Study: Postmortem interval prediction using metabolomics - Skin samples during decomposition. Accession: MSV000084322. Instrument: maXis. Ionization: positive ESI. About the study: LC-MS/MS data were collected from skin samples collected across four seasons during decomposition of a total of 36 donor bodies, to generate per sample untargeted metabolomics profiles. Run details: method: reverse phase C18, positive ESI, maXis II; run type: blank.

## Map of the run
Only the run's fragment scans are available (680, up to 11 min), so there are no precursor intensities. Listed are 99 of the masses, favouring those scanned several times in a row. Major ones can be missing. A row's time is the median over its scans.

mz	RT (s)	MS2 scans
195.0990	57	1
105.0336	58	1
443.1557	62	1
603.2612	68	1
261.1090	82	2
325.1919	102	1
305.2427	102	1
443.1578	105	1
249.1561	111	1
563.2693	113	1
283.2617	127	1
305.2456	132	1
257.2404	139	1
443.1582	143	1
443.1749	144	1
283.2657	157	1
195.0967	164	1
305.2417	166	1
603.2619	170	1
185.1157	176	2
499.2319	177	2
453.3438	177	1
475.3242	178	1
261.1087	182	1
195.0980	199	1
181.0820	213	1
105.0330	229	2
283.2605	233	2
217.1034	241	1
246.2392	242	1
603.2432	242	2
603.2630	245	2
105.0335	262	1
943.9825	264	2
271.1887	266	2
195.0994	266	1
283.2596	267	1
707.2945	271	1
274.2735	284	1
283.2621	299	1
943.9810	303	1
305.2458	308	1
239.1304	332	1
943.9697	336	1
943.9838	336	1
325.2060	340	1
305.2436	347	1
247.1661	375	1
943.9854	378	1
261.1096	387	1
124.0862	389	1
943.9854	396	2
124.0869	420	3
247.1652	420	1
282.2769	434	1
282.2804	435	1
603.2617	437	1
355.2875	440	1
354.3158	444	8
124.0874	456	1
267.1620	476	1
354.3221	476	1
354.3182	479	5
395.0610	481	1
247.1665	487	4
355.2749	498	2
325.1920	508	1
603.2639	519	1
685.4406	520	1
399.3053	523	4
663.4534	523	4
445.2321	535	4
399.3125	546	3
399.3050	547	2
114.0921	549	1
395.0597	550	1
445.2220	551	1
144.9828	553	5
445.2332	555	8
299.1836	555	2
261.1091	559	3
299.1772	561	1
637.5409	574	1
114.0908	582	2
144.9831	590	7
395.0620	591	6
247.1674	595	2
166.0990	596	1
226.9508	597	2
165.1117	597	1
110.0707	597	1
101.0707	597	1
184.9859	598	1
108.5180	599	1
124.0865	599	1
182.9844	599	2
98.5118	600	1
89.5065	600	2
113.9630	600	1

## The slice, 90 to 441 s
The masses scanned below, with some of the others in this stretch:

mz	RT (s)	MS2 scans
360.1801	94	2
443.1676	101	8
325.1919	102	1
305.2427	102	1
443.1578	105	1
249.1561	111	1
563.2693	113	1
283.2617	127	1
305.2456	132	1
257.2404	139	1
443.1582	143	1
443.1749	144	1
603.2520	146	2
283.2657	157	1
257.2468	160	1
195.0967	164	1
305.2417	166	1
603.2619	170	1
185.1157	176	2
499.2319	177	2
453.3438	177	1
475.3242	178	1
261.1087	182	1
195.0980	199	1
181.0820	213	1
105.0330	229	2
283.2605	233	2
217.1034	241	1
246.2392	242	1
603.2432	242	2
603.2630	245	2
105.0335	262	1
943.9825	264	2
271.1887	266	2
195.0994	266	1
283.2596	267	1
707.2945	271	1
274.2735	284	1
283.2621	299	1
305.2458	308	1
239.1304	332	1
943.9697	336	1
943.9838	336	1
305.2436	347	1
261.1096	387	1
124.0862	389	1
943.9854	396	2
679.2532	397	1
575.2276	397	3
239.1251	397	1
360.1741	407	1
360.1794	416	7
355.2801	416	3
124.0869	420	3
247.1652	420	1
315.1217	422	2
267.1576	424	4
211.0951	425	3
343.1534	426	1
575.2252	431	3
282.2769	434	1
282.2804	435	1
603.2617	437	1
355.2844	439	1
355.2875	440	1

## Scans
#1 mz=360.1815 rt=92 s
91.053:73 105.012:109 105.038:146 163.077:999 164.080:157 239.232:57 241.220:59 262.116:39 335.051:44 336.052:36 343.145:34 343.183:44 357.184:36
[M+NH4]+ of C20H22O5; probably Di(propylene glycol) dibenzoate, CC(COCC(C)OC(=O)c1ccccc1)OC(=O)c1ccccc1 or a near isomer. Estimated probability 0.79. Class: Benzene and substituted derivatives. This scan alone may not settle the call.
Possible structures for C20H22O5 [M+NH4]+ (probability):
- 0.46 Di(propylene glycol) dibenzoate, CC(COCC(C)OC(=O)c1ccccc1)OC(=O)c1ccccc1
- 0.19 2-(2-benzoyloxypropoxy)propyl benzoate, CC(COC(=O)c1ccccc1)OCC(C)OC(=O)c1ccccc1
- 0.09 2-(1-benzoyloxypropan-2-yloxy)propyl benzoate, CC(COC(=O)c1ccccc1)OC(C)COC(=O)c1ccccc1
- 0.08 3-(3-benzoyloxypropoxy)propyl benzoate, O=C(OCCCOCCCOC(=O)c1ccccc1)c1ccccc1
- 0.18 none of these
Annotated peaks:
- 91.053 C7H7+
- 163.077 C10H11O2+

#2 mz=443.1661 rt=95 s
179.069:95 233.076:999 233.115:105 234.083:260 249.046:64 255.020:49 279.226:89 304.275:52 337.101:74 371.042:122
Ion formula probably C22H28NaO8+. This scan alone may not settle the call. Some main peaks are unassigned, so the spectrum may be mixed.

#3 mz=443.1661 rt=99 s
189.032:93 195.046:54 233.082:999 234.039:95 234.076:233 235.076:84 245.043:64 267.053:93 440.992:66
The ion is C22H28NaO8+. This scan alone may not settle the call. Estimated probability 0.95.
Annotated peaks:
- 195.046 C13H7O2+
- 233.082 C13H13O4+
- 267.053 C12H11O7+

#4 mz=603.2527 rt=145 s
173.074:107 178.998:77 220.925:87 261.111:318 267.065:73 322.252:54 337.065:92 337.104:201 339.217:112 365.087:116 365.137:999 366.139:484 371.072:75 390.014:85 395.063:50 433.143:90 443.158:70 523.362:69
Ranked ion formulas (unconfirmed): C27H43N2O11S+ 0.10. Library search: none.

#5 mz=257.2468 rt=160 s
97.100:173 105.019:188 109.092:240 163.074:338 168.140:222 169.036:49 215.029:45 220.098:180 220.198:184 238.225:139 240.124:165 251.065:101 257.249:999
Fragments with one fitting formula: 97.100 C7H13+. No formula scored well. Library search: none.

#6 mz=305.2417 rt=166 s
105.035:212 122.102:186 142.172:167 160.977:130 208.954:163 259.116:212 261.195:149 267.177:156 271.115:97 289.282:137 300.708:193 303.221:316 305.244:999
Ion formula probably C18H34NaO2+. This ion alone may not settle the call.

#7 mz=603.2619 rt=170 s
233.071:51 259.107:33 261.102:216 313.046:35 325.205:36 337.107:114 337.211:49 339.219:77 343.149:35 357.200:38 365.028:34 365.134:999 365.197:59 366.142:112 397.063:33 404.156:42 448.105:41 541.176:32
Ion formula probably C28H43O14+. This ion alone may not settle the call. Some main peaks are unassigned, so the spectrum may be mixed.

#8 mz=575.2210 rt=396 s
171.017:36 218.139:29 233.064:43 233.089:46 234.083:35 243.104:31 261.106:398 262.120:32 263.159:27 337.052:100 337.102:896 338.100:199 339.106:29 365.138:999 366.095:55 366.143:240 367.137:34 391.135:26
Likely formula C31H36O9 ([M+Na]+, ion C31H36NaO9+). Estimated probability 0.76.
Annotated peaks:
- 337.052 C13H14NaO9+
- 337.102 C18H18NaO5+

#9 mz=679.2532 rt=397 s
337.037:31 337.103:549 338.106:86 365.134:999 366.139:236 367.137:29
Ranked ion formulas (unconfirmed): C33H43O15+ 0.20; C40H39O10+ 0.10; C31H44NaO15+ 0.09. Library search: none.

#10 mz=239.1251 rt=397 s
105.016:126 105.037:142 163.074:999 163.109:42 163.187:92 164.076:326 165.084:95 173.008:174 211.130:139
Likely formula C13H18O4 ([M+H]+, ion C13H19O4+). Estimated probability 0.88. Class: Benzene and substituted derivatives. This scan alone may not settle the call.
Possible structures for C13H18O4 [M+H]+ (probability):
- 0.29 1-(2-hydroxypropoxy)propan-2-yl benzoate, CC(O)COCC(C)OC(=O)c1ccccc1
- 0.10 3-(3-hydroxypropoxy)propyl benzoate, O=C(OCCCOCCCO)c1ccccc1
- 0.05 2-(2-hydroxypropoxy)propyl benzoate, CC(O)COC(C)COC(=O)c1ccccc1
- 0.05 1-(1-hydroxypropan-2-yloxy)propan-2-yl benzoate, CC(CO)OCC(C)OC(=O)c1ccccc1
- 0.03 2-(1-hydroxypropan-2-yloxy)propyl benzoate, CC(CO)OC(C)COC(=O)c1ccccc1
- 0.48 none of these
Annotated peaks:
- 163.074 C10H11O2+

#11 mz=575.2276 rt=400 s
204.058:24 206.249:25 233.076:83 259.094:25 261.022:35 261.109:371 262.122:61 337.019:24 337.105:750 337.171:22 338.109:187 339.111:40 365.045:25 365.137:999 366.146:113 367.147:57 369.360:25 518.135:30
Likely formula C31H36O9 ([M+Na]+, ion C31H36NaO9+). Estimated probability 0.78.

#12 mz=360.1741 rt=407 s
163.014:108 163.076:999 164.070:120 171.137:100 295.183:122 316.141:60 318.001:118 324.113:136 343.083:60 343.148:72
Ranked ion formulas (unconfirmed): C15H26N3O7+ 0.32. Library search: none.

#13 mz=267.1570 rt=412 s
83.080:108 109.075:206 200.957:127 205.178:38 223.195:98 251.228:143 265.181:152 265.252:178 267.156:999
Ion formula probably C15H23O4+. This scan alone may not settle the call.

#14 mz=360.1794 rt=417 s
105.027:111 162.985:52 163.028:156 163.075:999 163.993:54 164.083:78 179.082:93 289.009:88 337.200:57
Tentatively Di(propylene glycol) dibenzoate, CC(COCC(C)OC(=O)c1ccccc1)OC(=O)c1ccccc1 or a related isomer (C20H22O5, [M+NH4]+). Estimated probability 0.56.
Possible structures for C20H22O5 [M+NH4]+ (probability):
- 0.12 Di(propylene glycol) dibenzoate, CC(COCC(C)OC(=O)c1ccccc1)OC(=O)c1ccccc1
- 0.10 3-(3-benzoyloxypropoxy)propyl benzoate, O=C(OCCCOCCCOC(=O)c1ccccc1)c1ccccc1
- 0.08 2-(2-benzoyloxypropoxy)propyl benzoate, CC(COC(=O)c1ccccc1)OCC(C)OC(=O)c1ccccc1
- 0.07 2-(1-benzoyloxypropan-2-yloxy)propyl benzoate, CC(COC(=O)c1ccccc1)OC(C)COC(=O)c1ccccc1
- 0.63 none of these
Annotated peaks:
- 163.075 C10H11O2+

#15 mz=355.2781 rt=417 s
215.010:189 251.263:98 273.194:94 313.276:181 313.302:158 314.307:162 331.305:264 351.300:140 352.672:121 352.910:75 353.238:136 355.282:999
Ion formula probably C19H40NaO4+. This ion alone may not settle the call.

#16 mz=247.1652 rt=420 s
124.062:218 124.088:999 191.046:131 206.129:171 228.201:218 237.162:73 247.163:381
Ion formula probably C12H19N6+. This scan alone may not settle the call. Estimated probability 0.85.
Annotated peaks:
- 124.088 C6H10N3+

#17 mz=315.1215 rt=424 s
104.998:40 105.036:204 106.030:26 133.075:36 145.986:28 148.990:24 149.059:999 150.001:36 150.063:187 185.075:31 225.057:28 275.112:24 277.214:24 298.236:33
Tentatively Diethylene glycol dibenzoate, O=C(OCCOCCOC(=O)c1ccccc1)c1ccccc1 (C18H18O5, [M+H]+). This scan alone may not settle the call. Estimated probability 0.62.
Possible structures for C18H18O5 [M+H]+ (probability):
- 0.62 Diethylene glycol dibenzoate, O=C(OCCOCCOC(=O)c1ccccc1)c1ccccc1
- 0.38 none of these
Annotated peaks:
- 149.059 C9H9O2+

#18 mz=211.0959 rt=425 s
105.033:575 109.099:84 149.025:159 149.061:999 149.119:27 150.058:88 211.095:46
Likely 2-(2-Hydroxyethoxy)ethyl benzoate, O=C(OCCOCCO)c1ccccc1 (C11H14O4, [M+H]+). Estimated probability 0.81. Class: Benzene and substituted derivatives.
Possible structures for C11H14O4 [M+H]+ (probability):
- 0.81 2-(2-Hydroxyethoxy)ethyl benzoate, O=C(OCCOCCO)c1ccccc1
- 0.19 none of these
Annotated peaks:
- 105.033 C7H5O+ benzoyl
- 149.025 C8H5O3+
- 149.061 C9H9O2+
- 211.095 C11H15O4+ precursor

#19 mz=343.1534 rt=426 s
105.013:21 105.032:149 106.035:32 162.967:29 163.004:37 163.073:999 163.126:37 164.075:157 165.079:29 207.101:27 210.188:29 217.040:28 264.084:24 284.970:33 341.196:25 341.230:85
The ion is C20H23O5+. This scan alone may not settle the call. Some main peaks are unassigned, so the spectrum may be mixed.

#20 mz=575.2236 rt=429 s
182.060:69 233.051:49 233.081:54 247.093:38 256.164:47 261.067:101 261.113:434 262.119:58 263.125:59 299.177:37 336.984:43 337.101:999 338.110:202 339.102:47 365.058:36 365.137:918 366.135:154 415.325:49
Likely formula C31H36O9 ([M+Na]+, ion C31H36NaO9+). Estimated probability 0.78.
Annotated peaks:
- 261.113 C15H17O4+
- 337.101 C18H18NaO5+

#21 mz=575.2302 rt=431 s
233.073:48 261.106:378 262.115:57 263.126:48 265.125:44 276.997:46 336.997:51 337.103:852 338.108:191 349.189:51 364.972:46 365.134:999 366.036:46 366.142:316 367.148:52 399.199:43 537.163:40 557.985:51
Likely formula C31H36O9 ([M+Na]+, ion C31H36NaO9+). Estimated probability 0.78.
Annotated peaks:
- 337.103 C18H18NaO5+
- 365.134 C20H22NaO5+

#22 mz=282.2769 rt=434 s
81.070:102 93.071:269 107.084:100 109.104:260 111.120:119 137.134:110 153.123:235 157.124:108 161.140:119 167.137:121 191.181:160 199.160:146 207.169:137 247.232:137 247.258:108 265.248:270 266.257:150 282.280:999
The ion is C18H36NO+. This scan alone may not settle the call.

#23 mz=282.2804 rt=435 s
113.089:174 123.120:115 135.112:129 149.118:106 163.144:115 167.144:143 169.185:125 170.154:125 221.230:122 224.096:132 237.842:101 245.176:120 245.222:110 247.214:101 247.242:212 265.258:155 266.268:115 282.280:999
The ion is C18H36NO+. This scan alone may not settle the call.

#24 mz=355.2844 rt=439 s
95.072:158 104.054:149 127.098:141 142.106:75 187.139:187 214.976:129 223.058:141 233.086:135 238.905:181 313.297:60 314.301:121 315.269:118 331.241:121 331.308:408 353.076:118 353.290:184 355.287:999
Ion formula probably C21H39O4+. This scan alone may not settle the call. Some main peaks are unassigned, so the spectrum may be mixed.

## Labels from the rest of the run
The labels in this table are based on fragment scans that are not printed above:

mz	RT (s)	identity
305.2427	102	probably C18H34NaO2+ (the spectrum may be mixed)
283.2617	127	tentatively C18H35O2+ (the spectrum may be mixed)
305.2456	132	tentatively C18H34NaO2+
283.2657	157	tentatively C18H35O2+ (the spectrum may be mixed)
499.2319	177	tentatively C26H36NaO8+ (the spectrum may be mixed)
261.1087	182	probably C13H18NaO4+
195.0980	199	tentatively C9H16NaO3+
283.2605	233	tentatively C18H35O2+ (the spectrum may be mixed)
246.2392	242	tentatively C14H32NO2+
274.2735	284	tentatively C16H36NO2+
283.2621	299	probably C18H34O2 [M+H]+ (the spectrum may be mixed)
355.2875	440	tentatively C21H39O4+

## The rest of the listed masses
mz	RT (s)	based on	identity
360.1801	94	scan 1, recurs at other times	likely Di(propylene glycol) dibenzoate or an isomer, C20H22O5 [M+NH4]+, usually a lab contaminant (perhaps background, or a peak's tail)
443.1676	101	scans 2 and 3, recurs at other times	tentatively C22H28NaO8+ (the spectrum may be mixed) (perhaps background, or a peak's tail)
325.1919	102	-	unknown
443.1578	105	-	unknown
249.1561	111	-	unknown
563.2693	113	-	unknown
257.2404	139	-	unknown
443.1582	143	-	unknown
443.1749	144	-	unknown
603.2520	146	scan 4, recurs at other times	unknown (perhaps background, or a peak's tail)
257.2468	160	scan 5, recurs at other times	unknown (perhaps background, or a peak's tail)
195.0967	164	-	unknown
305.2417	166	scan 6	tentatively C18H34NaO2+
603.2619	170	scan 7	tentatively C28H43O14+ (the spectrum may be mixed)
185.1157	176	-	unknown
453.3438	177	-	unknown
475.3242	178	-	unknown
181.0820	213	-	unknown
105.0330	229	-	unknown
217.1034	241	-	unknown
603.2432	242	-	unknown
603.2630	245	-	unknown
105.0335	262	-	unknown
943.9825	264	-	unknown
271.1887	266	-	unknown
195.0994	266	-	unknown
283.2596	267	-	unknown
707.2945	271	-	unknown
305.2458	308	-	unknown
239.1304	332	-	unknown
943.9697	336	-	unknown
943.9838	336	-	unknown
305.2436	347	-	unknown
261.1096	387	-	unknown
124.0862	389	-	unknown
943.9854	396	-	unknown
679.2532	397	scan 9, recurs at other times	unknown (perhaps background, or a peak's tail)
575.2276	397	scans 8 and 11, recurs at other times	probably C31H36O9 [M+Na]+ (perhaps background, or a peak's tail)
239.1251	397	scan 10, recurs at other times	probably C13H18O4 [M+H]+ (perhaps background, or a peak's tail)
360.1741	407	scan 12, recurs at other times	unknown (perhaps background, or a peak's tail)
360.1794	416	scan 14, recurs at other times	tentatively Di(propylene glycol) dibenzoate or an isomer, C20H22O5 [M+NH4]+, usually a lab contaminant (perhaps background, or a peak's tail)
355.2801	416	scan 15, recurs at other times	tentatively C19H40NaO4+ (perhaps background, or a peak's tail)
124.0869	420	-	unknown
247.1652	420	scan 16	tentatively C12H19N6+
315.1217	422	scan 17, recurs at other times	tentatively Diethylene glycol dibenzoate, C18H18O5 [M+H]+, usually a lab contaminant (perhaps background, or a peak's tail)
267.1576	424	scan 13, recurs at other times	tentatively C15H23O4+ (perhaps background, or a peak's tail)
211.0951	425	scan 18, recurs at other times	likely 2-(2-Hydroxyethoxy)ethyl benzoate, C11H14O4 [M+H]+, usually a lab contaminant (perhaps background, or a peak's tail)
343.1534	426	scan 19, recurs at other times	probably C20H23O5+ (the spectrum may be mixed) (perhaps background, or a peak's tail)
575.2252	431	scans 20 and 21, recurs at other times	probably C31H36O9 [M+Na]+ (perhaps background, or a peak's tail)
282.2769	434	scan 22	probably C18H36NO+
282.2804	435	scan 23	probably C18H36NO+
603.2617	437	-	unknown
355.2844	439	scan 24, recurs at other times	tentatively C21H39O4+ (the spectrum may be mixed) (perhaps background, or a peak's tail)